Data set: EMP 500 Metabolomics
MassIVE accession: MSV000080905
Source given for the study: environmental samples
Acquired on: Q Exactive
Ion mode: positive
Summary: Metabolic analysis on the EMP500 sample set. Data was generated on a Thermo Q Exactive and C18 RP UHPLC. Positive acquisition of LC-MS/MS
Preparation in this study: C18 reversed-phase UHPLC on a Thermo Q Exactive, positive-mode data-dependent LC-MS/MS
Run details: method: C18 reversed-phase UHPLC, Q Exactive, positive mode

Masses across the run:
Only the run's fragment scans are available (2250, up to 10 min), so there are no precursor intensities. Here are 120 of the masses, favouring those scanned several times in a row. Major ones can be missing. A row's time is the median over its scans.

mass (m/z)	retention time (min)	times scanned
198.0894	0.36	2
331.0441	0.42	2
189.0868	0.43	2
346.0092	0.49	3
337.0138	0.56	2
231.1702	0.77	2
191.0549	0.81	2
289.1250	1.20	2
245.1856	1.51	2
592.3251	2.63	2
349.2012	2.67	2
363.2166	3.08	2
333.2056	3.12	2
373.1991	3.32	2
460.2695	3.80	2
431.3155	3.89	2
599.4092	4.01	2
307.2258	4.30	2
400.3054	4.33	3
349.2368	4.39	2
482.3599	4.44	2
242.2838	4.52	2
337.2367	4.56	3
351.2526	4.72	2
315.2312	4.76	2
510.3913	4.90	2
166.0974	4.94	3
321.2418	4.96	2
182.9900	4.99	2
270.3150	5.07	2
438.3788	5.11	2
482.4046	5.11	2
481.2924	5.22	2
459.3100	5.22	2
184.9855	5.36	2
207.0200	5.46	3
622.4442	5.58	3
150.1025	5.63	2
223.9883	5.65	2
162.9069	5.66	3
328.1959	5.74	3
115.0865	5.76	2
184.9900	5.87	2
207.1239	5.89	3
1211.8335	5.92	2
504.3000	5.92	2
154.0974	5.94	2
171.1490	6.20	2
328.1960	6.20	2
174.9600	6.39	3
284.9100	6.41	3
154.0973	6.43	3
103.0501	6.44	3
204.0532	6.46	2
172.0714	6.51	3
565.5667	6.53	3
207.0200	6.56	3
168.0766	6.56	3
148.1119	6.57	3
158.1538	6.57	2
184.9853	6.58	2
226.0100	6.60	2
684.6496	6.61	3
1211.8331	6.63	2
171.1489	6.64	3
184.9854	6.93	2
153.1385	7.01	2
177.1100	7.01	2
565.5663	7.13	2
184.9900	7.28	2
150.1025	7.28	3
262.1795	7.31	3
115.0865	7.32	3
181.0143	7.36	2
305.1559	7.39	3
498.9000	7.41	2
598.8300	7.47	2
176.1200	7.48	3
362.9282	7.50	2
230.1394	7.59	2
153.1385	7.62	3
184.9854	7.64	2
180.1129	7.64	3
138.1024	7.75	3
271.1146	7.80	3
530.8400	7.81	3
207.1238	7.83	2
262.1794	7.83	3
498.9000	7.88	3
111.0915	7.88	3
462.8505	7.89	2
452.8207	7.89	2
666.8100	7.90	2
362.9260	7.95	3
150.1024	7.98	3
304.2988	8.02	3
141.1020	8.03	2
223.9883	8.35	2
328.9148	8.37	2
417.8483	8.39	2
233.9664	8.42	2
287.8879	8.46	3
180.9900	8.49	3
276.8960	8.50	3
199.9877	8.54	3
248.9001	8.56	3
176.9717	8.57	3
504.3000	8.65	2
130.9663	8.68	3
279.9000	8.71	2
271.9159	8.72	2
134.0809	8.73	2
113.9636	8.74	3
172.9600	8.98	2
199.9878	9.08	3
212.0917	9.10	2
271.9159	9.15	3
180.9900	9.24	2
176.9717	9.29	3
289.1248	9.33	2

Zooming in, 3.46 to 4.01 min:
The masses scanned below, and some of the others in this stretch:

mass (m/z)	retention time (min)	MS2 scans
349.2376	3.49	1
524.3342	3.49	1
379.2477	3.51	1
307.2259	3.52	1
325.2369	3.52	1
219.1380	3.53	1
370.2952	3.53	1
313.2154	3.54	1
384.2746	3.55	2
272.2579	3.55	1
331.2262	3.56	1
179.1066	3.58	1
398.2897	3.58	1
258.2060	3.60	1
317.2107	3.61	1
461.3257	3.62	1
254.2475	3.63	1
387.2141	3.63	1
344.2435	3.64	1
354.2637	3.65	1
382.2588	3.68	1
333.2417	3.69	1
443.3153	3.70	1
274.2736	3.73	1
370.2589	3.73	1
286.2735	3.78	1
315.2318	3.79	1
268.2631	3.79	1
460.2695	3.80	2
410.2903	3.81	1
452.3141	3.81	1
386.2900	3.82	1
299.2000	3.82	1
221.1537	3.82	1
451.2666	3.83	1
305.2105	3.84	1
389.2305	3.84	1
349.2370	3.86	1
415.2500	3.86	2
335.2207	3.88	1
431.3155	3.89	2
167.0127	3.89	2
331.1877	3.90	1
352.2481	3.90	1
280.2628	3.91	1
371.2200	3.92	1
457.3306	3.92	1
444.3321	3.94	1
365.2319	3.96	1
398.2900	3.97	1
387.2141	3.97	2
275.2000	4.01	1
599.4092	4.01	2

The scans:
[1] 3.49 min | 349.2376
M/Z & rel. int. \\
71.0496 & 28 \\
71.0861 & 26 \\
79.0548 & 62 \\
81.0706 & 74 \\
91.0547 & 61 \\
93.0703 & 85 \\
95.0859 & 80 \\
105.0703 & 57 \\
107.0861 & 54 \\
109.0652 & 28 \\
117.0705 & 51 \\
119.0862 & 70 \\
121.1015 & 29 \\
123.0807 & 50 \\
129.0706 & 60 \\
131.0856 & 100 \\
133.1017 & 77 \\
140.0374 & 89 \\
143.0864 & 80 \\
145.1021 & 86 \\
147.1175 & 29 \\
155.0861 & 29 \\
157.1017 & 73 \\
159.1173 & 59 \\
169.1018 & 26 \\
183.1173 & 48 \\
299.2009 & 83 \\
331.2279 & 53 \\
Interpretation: The ion is C21H33O4+. (p = 1.00).
Peak assignments:
- 71.0496 C4H7O+
- 71.0861 C5H11+
- 79.0548 C6H7+
- 81.0706 C6H9+
- 91.0547 C7H7+
- 93.0703 C7H9+
- 95.0859 C7H11+
- 105.0703 C8H9+
- 107.0861 C8H11+
- 109.0652 C7H9O+
- 117.0705 C9H9+
- 119.0862 C9H11+
- 121.1015 C9H13+
- 123.0807 C8H11O+
- 129.0706 C10H9+
- 131.0856 C10H11+
- 133.1017 C10H13+
- 143.0864 C11H11+
- 145.1021 C11H13+
- 147.1175 C11H15+
- 155.0861 C12H11+
- 157.1017 C12H13+
- 159.1173 C12H15+
- 169.1018 C13H13+
- 183.1173 C14H15+
- 299.2009 C20H27O2+
- 331.2279 C21H31O3+ loss of H2O

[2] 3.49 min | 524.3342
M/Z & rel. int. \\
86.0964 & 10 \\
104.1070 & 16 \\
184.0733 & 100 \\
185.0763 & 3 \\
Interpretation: C25H51NO8P+; most likely C25H50NO8P as [M+H]+. No structure assigned. (p = 0.82).
Peak assignments:
- 86.0964 C5H12N+
- 104.1070 C5H14NO+
- 184.0733 C5H15NO4P+

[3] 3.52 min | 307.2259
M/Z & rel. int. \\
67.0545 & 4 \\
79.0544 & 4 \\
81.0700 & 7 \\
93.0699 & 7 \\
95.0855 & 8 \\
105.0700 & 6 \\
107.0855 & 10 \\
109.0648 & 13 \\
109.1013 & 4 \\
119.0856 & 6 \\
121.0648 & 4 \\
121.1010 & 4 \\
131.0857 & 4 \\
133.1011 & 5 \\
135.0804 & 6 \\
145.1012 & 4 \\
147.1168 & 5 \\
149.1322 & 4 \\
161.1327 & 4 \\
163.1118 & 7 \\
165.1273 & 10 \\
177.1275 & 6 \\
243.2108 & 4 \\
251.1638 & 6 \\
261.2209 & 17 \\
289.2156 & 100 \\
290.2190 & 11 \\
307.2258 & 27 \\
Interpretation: The ion is C19H31O3+. (p = 1.00).
Peak assignments:
- 67.0545 C5H7+
- 79.0544 C6H7+
- 81.0700 C6H9+
- 93.0699 C7H9+
- 95.0855 C7H11+
- 105.0700 C8H9+
- 107.0855 C8H11+
- 109.0648 C7H9O+
- 119.0856 C9H11+
- 121.0648 C8H9O+
- 131.0857 C10H11+
- 133.1011 C10H13+
- 135.0804 C9H11O+
- 147.1168 C11H15+
- 163.1118 C11H15O+
- 165.1273 C11H17O+
- 177.1275 C12H17O+
- 251.1638 C15H23O3+ loss of C4H8
- 261.2209 C18H29O+ loss of CH2O2
- 289.2156 C19H29O2+ loss of H2O
- 307.2258 C19H31O3+ precursor

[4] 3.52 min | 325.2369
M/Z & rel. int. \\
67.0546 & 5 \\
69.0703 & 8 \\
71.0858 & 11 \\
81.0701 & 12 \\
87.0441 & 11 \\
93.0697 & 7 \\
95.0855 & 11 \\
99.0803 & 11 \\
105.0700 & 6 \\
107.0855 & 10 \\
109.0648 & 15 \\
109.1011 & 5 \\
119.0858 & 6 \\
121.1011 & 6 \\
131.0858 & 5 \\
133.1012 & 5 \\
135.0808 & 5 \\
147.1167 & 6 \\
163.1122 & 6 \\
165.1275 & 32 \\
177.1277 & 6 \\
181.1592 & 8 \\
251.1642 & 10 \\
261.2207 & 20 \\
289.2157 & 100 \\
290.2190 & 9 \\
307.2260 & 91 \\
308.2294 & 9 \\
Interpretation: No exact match. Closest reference: FA 18:2;O ([M+H]+ 297.2424), shifted by +27.9949 (+CO). So [M+H]+ of C19H32O4. The formula is firmer than the structure.
Peak assignments:
- 81.0701 C6H9+
- 93.0697 C7H9+
- 95.0855 C7H11+
- 99.0803 C6H11O+
- 105.0700 C8H9+
- 107.0855 C8H11+
- 109.0648 C7H9O+
- 109.1011 C8H13+
- 119.0858 C9H11+
- 121.1011 C9H13+
- 131.0858 C10H11+
- 133.1012 C10H13+
- 135.0808 C9H11O+
- 147.1167 C11H15+
- 163.1122 C11H15O+
- 165.1275 C11H17O+
- 177.1277 C12H17O+
- 181.1592 C12H21O+
- 251.1642 C15H23O3+ loss of C4H10O
- 261.2207 C18H29O+ loss of CH2O2 + H2O
- 289.2157 C19H29O2+ loss of 2 H2O
- 307.2260 C19H31O3+ loss of H2O

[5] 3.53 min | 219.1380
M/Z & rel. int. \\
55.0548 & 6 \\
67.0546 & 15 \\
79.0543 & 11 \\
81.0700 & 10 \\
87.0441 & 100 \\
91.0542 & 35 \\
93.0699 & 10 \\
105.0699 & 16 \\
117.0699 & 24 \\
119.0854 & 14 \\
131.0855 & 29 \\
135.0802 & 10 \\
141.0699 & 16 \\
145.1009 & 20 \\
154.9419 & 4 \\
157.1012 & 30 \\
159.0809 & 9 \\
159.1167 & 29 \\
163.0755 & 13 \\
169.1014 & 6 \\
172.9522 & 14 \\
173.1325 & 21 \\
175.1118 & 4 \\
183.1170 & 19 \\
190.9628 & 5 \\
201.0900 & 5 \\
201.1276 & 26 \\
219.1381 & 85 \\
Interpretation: The ion is C14H19O2+. (p = 1.00).
Peak assignments:
- 55.0548 C4H7+
- 67.0546 C5H7+
- 79.0543 C6H7+
- 81.0700 C6H9+
- 87.0441 C4H7O2+
- 91.0542 C7H7+
- 93.0699 C7H9+
- 105.0699 C8H9+
- 117.0699 C9H9+
- 119.0854 C9H11+
- 131.0855 C10H11+ loss of C4H8O2
- 135.0802 C9H11O+ loss of C5H8O
- 141.0699 C11H9+
- 145.1009 C11H13+ loss of C3H6O2
- 157.1012 C12H13+ loss of C2H6O2
- 159.0809 C11H11O+ loss of C3H8O
- 159.1167 C12H15+ loss of C2H4O2
- 163.0755 C10H11O2+ loss of C4H8
- 169.1014 C13H13+
- 173.1325 C13H17+ loss of CH2O2
- 175.1118 C12H15O+ loss of C2H4O
- 183.1170 C14H15+ loss of 2 H2O
- 201.1276 C14H17O+ loss of H2O
- 219.1381 C14H19O2+ precursor

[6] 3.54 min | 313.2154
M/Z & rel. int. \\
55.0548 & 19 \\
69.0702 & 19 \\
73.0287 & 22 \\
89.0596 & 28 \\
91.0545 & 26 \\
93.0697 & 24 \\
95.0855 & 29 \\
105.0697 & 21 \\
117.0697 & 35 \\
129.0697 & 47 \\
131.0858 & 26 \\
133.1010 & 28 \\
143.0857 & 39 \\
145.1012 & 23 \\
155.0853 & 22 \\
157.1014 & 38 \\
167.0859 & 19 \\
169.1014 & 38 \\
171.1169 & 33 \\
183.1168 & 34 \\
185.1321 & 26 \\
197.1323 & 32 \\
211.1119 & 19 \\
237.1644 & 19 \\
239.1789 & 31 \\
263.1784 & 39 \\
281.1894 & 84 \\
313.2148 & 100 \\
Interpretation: The ion is C21H29O2+. (p = 1.00).
Peak assignments:
- 55.0548 C4H7+
- 69.0702 C5H9+
- 73.0287 C3H5O2+
- 91.0545 C7H7+
- 93.0697 C7H9+
- 95.0855 C7H11+
- 105.0697 C8H9+
- 117.0697 C9H9+
- 129.0697 C10H9+
- 131.0858 C10H11+
- 133.1010 C10H13+
- 143.0857 C11H11+
- 145.1012 C11H13+
- 155.0853 C12H11+
- 157.1014 C12H13+
- 167.0859 C13H11+
- 169.1014 C13H13+
- 171.1169 C13H15+
- 183.1168 C14H15+
- 185.1321 C14H17+
- 197.1323 C15H17+
- 211.1119 C15H15O+
- 237.1644 C18H21+ loss of C3H8O2
- 239.1789 C18H23+ loss of C3H6O2
- 263.1784 C20H23+
- 281.1894 C20H25O+ loss of CH4O
- 313.2148 C21H29O2+ precursor

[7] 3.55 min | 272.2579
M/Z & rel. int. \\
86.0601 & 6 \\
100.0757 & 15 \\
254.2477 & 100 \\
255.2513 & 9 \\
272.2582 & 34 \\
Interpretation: C16H34NO2+; most likely C16H33NO2 as [M+H]+. No structure assigned. (p = 0.81).
Peak assignments:
- 86.0601 C4H8NO+
- 100.0757 C5H10NO+
- 254.2477 C16H32NO+ loss of H2O
- 272.2582 C16H34NO2+ precursor
Chance of each structure for C16H33NO2 [M+H]+:
- CCCCCCCCCCCCN1CCOC(O)C1 (in silico) 0.11
- something else 0.89

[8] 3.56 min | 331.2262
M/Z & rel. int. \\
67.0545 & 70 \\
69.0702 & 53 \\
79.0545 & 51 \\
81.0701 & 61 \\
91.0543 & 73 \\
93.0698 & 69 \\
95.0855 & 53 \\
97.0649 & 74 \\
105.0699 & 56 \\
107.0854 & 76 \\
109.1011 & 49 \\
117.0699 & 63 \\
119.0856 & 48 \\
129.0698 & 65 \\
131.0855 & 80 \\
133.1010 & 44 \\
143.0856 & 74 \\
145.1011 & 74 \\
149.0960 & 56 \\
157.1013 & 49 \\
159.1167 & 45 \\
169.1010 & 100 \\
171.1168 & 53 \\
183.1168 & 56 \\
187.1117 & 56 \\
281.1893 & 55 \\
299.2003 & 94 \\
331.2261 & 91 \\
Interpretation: The ion is C21H31O3+. (p = 1.00).
Peak assignments:
- 67.0545 C5H7+
- 69.0702 C5H9+
- 79.0545 C6H7+
- 81.0701 C6H9+
- 91.0543 C7H7+
- 93.0698 C7H9+
- 95.0855 C7H11+
- 97.0649 C6H9O+
- 105.0699 C8H9+
- 107.0854 C8H11+
- 109.1011 C8H13+
- 117.0699 C9H9+
- 119.0856 C9H11+
- 129.0698 C10H9+
- 131.0855 C10H11+
- 133.1010 C10H13+
- 143.0856 C11H11+
- 145.1011 C11H13+
- 149.0960 C10H13O+
- 157.1013 C12H13+
- 159.1167 C12H15+
- 169.1010 C13H13+
- 171.1168 C13H15+
- 183.1168 C14H15+
- 187.1117 C13H15O+
- 281.1893 C20H25O+
- 299.2003 C20H27O2+ loss of CH4O
- 331.2261 C21H31O3+ precursor

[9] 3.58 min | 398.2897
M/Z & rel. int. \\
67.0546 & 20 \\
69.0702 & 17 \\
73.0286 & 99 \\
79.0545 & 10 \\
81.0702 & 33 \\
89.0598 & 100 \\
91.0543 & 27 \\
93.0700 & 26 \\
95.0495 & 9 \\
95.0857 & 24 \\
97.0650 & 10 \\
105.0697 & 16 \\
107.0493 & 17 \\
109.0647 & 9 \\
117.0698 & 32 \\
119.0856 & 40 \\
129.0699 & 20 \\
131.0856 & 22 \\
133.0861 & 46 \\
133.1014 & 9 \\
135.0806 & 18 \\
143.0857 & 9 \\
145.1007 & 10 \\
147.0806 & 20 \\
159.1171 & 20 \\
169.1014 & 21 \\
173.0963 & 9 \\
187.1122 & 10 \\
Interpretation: The ion is C22H40NO5+. (p = 1.00).
Peak assignments:
- 67.0546 C5H7+
- 69.0702 C5H9+
- 73.0286 C3H5O2+
- 79.0545 C6H7+
- 81.0702 C6H9+
- 91.0543 C7H7+
- 93.0700 C7H9+
- 95.0495 C6H7O+
- 95.0857 C7H11+
- 97.0650 C6H9O+
- 105.0697 C8H9+
- 107.0493 C7H7O+
- 109.0647 C7H9O+
- 117.0698 C9H9+
- 119.0856 C9H11+
- 129.0699 C10H9+
- 131.0856 C10H11+
- 133.1014 C10H13+
- 135.0806 C9H11O+
- 143.0857 C11H11+
- 145.1007 C11H13+
- 147.0806 C10H11O+
- 159.1171 C12H15+
- 169.1014 C13H13+
- 173.0963 C12H13O+
- 187.1122 C13H15O+

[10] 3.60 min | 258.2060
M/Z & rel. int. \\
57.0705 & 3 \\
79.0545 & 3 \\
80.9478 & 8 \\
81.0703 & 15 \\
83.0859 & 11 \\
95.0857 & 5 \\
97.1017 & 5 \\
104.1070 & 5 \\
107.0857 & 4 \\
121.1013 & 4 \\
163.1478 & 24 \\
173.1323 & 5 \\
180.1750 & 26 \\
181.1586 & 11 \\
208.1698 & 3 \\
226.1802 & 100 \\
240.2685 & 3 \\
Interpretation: C14H28NO3+; most likely C14H27NO3 as [M+H]+. No structure assigned. (p = 0.96). Class: Fatty Acyls.
Peak assignments:
- 81.0703 C6H9+
- 83.0859 C6H11+
- 95.0857 C7H11+
- 97.1017 C7H13+
- 104.1070 C5H14NO+
- 121.1013 C9H13+
- 163.1478 C12H19+
- 173.1323 C13H17+
- 180.1750 C12H22N+ loss of C2H6O3
- 181.1586 C12H21O+ loss of C2H7NO2
- 226.1802 C13H24NO2+ loss of CH4O
Chance of each structure for C14H27NO3 [M+H]+:
- COC(=O)CCCCCCCCCCCC(N)=O (in silico) 0.09
- 14-amino-14-oxotetradecanoic acid, NC(=O)CCCCCCCCCCCCC(=O)O (in silico) 0.03
- something else 0.88

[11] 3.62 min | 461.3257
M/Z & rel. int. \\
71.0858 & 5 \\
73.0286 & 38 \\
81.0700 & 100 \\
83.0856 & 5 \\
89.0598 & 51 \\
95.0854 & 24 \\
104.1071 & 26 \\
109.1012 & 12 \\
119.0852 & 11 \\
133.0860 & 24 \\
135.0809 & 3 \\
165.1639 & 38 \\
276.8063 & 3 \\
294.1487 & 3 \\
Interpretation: C28H45O5+; most likely C28H44O5 as [M+H]+. No structure assigned. (p = 0.70).
Peak assignments:
- 71.0858 C5H11+
- 73.0286 C3H5O2+
- 81.0700 C6H9+
- 83.0856 C6H11+
- 95.0854 C7H11+
- 109.1012 C8H13+
- 119.0852 C9H11+
- 165.1639 C12H21+

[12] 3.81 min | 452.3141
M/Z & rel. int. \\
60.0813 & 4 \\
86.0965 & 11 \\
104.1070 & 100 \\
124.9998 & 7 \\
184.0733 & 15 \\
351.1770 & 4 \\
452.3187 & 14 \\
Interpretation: C22H47NO6P+; most likely C22H46NO6P as [M+H]+. No structure assigned. (p = 0.94). Class: Glycerophospholipids.
Peak assignments:
- 60.0813 C3H10N+
- 86.0965 C5H12N+
- 104.1070 C5H14NO+
- 124.9998 C2H6O4P+
- 184.0733 C5H15NO4P+
- 452.3187 C22H47NO6P+ precursor

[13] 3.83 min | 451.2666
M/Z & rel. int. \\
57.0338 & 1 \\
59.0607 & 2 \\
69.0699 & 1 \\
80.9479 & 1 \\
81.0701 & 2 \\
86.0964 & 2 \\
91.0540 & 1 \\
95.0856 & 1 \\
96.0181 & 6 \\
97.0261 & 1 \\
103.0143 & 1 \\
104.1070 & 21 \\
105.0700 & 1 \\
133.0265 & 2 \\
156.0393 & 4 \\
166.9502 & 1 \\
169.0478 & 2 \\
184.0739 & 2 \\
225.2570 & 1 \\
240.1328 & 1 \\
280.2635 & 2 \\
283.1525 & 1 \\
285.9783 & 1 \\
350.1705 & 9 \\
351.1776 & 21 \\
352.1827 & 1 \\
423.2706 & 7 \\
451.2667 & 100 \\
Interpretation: Best ion formula, uncertain: C23H40NaO7+. This ion alone may not settle the call. (p = 0.62).
Peak assignments:
- 57.0338 C3H5O+
- 69.0699 C5H9+
- 81.0701 C6H9+
- 91.0540 C7H7+
- 95.0856 C7H11+
- 97.0261 C3H6NaO2+
- 105.0700 C8H9+
- 133.0265 C6H6NaO2+
- 169.0478 C6H10NaO4+
- 225.2570 C16H33+
- 350.1705 C17H27NaO6+•
- 351.1776 C17H28NaO6+
- 423.2706 C22H40NaO6+ loss of CO
- 451.2667 C23H40NaO7+ precursor

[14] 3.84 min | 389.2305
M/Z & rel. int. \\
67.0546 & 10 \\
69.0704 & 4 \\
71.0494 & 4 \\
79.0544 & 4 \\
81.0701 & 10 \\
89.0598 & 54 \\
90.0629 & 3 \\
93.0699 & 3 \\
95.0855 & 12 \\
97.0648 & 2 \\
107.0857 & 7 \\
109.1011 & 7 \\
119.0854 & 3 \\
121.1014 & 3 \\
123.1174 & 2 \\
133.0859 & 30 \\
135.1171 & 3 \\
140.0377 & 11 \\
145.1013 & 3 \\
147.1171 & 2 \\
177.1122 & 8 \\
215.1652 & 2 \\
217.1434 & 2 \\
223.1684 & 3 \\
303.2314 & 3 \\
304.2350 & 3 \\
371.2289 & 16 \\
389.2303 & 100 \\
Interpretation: C21H34NaO5+; most likely C21H34O5 as [M+Na]+. No structure assigned. A better scan would help confirm this. (p = 0.90).
Peak assignments:
- 67.0546 C5H7+
- 69.0704 C5H9+
- 71.0494 C4H7O+
- 79.0544 C6H7+
- 81.0701 C6H9+
- 93.0699 C7H9+
- 95.0855 C7H11+
- 97.0648 C6H9O+
- 107.0857 C8H11+
- 109.1011 C8H13+
- 119.0854 C9H11+
- 121.1014 C9H13+
- 123.1174 C9H15+
- 135.1171 C10H15+
- 145.1013 C11H13+
- 147.1171 C11H15+
- 215.1652 C12H23O3+
- 217.1434 C11H21O4+
- 223.1684 C14H23O2+
- 303.2314 C20H31O2+ loss of CH3NaO3
- 389.2303 C21H34NaO5+ precursor

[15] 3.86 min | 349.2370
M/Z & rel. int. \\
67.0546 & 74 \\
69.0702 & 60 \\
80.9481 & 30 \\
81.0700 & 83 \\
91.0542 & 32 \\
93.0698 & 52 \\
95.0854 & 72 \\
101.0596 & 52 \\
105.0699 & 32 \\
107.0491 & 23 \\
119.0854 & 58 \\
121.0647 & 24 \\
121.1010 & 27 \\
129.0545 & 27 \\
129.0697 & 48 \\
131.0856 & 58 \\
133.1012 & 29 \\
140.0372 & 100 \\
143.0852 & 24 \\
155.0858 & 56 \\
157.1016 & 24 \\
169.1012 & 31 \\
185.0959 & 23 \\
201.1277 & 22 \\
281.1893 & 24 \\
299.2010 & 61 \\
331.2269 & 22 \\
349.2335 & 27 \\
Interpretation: The ion is C21H33O4+. (p = 0.99).
Peak assignments:
- 67.0546 C5H7+
- 69.0702 C5H9+
- 81.0700 C6H9+
- 91.0542 C7H7+
- 93.0698 C7H9+
- 95.0854 C7H11+
- 101.0596 C5H9O2+
- 105.0699 C8H9+
- 107.0491 C7H7O+
- 119.0854 C9H11+
- 121.0647 C8H9O+
- 121.1010 C9H13+
- 129.0545 C6H9O3+
- 129.0697 C10H9+
- 131.0856 C10H11+
- 133.1012 C10H13+
- 143.0852 C11H11+
- 155.0858 C12H11+
- 157.1016 C12H13+
- 169.1012 C13H13+
- 185.0959 C13H13O+
- 201.1277 C14H17O+
- 281.1893 C20H25O+
- 299.2010 C20H27O2+
- 331.2269 C21H31O3+ loss of H2O
- 349.2335 C21H33O4+ precursor

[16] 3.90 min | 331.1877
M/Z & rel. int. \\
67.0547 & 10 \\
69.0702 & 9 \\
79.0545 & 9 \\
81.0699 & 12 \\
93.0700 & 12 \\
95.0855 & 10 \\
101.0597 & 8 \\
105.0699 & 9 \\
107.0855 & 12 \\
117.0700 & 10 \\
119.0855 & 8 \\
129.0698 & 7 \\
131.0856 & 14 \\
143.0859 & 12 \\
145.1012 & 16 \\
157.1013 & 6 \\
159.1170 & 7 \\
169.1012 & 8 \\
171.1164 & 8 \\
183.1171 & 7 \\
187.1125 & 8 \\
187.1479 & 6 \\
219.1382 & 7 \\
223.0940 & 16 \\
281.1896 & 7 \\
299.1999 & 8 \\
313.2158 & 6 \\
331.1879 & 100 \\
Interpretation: Low-mass fragments fit 159.1170 C12H15+, 145.1012 C11H13+, 131.0856 C10H11+, 129.0698 C10H9+, 119.0855 C9H11+, 117.0700 C9H9+, 107.0855 C8H11+, 105.0699 C8H9+, 101.0597 C5H9O2+, 95.0855 C7H11+, 93.0700 C7H9+, 81.0699 C6H9+, 79.0545 C6H7+, 69.0702 C5H9+, 67.0547 C5H7+. No confident formula. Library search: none.

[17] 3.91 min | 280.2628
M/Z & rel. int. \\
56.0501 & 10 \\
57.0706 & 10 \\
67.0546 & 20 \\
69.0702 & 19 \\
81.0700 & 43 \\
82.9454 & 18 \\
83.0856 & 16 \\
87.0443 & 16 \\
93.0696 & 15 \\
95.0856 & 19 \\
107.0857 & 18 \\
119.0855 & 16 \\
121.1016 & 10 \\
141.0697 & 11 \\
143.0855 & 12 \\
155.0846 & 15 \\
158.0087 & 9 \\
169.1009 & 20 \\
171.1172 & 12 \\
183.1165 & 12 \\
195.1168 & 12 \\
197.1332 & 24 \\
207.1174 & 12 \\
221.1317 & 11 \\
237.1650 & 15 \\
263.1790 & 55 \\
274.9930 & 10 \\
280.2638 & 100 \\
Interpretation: C18H34NO+; most likely C18H33NO as [M+H]+. No structure assigned.

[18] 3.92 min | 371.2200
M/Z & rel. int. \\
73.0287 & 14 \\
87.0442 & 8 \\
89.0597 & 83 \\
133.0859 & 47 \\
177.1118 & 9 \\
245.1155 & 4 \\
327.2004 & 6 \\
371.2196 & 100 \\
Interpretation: Low-mass fragments fit 133.0859 C6H13O3+, 89.0597 C4H9O2+, 87.0442 C4H7O2+, 73.0287 C3H5O2+. Possible markers: 133.0859 (polyethylene glycol unit), 89.0597 (polyethylene glycol unit). Tentative formulas, best first: C16H36O7P+ 0.12. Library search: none.

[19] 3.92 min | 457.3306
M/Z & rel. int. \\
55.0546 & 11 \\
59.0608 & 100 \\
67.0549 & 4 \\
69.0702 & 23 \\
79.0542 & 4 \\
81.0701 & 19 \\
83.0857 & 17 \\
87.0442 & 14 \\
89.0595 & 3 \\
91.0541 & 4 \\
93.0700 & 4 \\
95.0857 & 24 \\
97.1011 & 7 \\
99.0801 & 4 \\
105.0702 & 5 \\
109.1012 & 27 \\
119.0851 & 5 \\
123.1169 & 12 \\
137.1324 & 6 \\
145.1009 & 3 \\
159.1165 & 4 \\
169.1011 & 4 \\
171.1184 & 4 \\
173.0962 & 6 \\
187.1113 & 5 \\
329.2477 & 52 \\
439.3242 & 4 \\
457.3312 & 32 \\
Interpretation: The ion is C29H45O4+. (p = 0.94).
Peak assignments:
- 55.0546 C4H7+
- 69.0702 C5H9+
- 81.0701 C6H9+
- 83.0857 C6H11+
- 87.0442 C4H7O2+
- 95.0857 C7H11+
- 97.1011 C7H13+
- 99.0801 C6H11O+
- 105.0702 C8H9+
- 109.1012 C8H13+
- 119.0851 C9H11+
- 123.1169 C9H15+
- 137.1324 C10H17+
- 173.0962 C12H13O+
- 187.1113 C13H15O+
- 329.2477 C22H33O2+
- 457.3312 C29H45O4+ precursor

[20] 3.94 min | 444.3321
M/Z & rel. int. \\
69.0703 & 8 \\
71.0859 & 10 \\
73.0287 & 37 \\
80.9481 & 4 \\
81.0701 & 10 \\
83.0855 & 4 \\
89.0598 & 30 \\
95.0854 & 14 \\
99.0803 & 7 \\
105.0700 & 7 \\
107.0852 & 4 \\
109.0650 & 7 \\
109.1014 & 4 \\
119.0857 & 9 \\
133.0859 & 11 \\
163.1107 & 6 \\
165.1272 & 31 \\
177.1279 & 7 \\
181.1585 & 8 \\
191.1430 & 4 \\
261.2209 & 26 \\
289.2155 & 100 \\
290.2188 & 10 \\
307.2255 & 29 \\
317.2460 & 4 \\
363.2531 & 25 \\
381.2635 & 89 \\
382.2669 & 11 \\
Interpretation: Best ion formula, uncertain: C24H46NO6+. A better scan would help confirm this. (p = 0.72).
Peak assignments:
- 69.0703 C5H9+
- 71.0859 C5H11+
- 73.0287 C3H5O2+
- 81.0701 C6H9+
- 83.0855 C6H11+
- 95.0854 C7H11+
- 99.0803 C6H11O+
- 105.0700 C8H9+
- 107.0852 C8H11+
- 109.0650 C7H9O+
- 109.1014 C8H13+
- 119.0857 C9H11+
- 163.1107 C11H15O+
- 165.1272 C11H17O+
- 177.1279 C12H17O+
- 181.1585 C12H21O+
- 191.1430 C13H19O+
- 363.2531 C22H35O4+
- 381.2635 C22H37O5+

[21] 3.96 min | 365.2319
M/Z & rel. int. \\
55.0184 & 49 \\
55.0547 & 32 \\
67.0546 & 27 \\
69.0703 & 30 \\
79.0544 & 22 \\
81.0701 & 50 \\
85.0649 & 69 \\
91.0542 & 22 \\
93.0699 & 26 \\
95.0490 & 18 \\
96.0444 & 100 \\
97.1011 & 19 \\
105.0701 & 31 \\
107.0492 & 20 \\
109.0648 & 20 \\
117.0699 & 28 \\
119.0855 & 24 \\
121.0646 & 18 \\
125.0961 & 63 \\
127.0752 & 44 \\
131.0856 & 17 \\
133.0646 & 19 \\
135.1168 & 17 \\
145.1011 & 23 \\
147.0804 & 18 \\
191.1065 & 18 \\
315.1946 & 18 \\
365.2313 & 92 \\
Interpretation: Best ion formula, uncertain: C21H33O5+. (p = 0.88).
Peak assignments:
- 55.0184 C3H3O+
- 55.0547 C4H7+
- 67.0546 C5H7+
- 69.0703 C5H9+
- 79.0544 C6H7+
- 81.0701 C6H9+
- 85.0649 C5H9O+
- 91.0542 C7H7+
- 93.0699 C7H9+
- 95.0490 C6H7O+
- 97.1011 C7H13+
- 105.0701 C8H9+
- 107.0492 C7H7O+
- 109.0648 C7H9O+
- 117.0699 C9H9+
- 119.0855 C9H11+
- 121.0646 C8H9O+
- 125.0961 C8H13O+
- 127.0752 C7H11O2+
- 131.0856 C10H11+
- 133.0646 C9H9O+
- 135.1168 C10H15+
- 145.1011 C11H13+
- 147.0804 C10H11O+
- 191.1065 C12H15O2+
- 315.1946 C20H27O3+
- 365.2313 C21H33O5+ precursor

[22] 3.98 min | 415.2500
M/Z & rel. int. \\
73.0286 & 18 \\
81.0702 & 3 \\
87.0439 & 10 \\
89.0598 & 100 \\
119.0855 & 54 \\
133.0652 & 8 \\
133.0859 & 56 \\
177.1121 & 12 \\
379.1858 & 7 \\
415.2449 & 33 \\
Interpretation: Tentative formulas, best first: C22H39O5S+ 0.68. If right, neutral C22H38O5S, [M+H]+. Assuming C22H39O5S+: fragments: 133.0652 C9H9O+, 119.0855 C9H11+, 87.0439 C4H7O2+, 73.0286 C3H5O2+. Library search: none.

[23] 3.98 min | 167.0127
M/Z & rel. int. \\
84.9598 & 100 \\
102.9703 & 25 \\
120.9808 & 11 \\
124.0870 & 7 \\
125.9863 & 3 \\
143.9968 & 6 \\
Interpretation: Reads as inorganic or metal-containing ion. (p = 0.80)

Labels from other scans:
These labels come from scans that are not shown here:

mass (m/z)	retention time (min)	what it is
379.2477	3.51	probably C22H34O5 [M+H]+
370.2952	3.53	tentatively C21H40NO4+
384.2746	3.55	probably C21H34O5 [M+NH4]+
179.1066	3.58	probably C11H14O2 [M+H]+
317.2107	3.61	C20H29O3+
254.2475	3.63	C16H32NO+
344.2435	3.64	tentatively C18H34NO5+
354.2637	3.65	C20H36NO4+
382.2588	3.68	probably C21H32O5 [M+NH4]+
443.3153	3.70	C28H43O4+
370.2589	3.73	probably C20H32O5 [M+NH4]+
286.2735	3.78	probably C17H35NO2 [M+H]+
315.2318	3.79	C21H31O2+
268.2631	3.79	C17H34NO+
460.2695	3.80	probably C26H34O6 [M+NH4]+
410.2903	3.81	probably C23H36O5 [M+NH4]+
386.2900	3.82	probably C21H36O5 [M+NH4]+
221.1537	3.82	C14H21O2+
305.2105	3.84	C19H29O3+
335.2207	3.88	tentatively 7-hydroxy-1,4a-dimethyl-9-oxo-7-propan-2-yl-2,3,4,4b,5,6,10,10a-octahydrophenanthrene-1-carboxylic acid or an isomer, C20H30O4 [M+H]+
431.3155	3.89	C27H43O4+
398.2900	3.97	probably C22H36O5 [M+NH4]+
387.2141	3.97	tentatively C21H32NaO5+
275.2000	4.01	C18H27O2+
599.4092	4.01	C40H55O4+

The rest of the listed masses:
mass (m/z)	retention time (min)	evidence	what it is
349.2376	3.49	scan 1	C21H33O4+
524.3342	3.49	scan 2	probably C25H50NO8P [M+H]+
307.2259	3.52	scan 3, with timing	probably [M+H-H2O]+ of the molecule that gives 325.2369 (C19H32O4)
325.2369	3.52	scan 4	probably C19H32O4 [M+H]+
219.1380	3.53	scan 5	C14H19O2+
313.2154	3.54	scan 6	C21H29O2+
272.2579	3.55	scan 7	probably C16H33NO2 [M+H]+
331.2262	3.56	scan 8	C21H31O3+
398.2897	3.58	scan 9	C22H40NO5+
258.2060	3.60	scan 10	probably C14H27NO3 [M+H]+
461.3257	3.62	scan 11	probably C28H44O5 [M+H]+
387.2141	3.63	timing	probably [M+Na]+ of the molecule that gives 382.2588 (C21H32O5)
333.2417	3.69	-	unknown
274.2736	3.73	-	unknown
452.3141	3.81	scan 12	probably C22H46NO6P [M+H]+
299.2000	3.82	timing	probably [M+H-2H2O]+ of the molecule that gives 335.2207 (C20H30O4)
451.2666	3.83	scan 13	tentatively C23H40NaO7+
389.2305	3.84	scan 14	probably C21H34O5 [M+Na]+
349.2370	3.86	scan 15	C21H33O4+
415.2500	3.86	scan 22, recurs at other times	unknown (perhaps background, or a peak's tail)
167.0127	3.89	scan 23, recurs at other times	probably an inorganic or metal-containing ion (perhaps background, or a peak's tail)
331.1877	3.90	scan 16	unknown
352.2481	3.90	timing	probably [M+NH4]+ of the molecule that gives 335.2207 (C20H30O4)
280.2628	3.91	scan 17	probably C18H33NO [M+H]+
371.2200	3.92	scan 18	unknown
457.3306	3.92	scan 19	C29H45O4+
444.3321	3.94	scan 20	tentatively C24H46NO6+
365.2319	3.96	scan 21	tentatively C21H33O5+

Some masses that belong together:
- At 3.52 min, 2 masses probably come from one molecule, C19H32O4: 325.2369 [M+H]+ and 307.2259 [M+H-H2O]+.
- At 3.68 min, 2 masses probably come from one molecule, C21H32O5: 382.2588 [M+NH4]+ and 387.2141 [M+Na]+.
- At 3.88 min, 3 masses probably come from one molecule, tentatively 7-hydroxy-1,4a-dimethyl-9-oxo-7-propan-2-yl-2,3,4,4b,5,6,10,10a-octahydrophenanthrene-1-carboxylic acid or an isomer (C20H30O4): 335.2207 [M+H]+, 352.2481 [M+NH4]+ and 299.2000 [M+H-2H2O]+.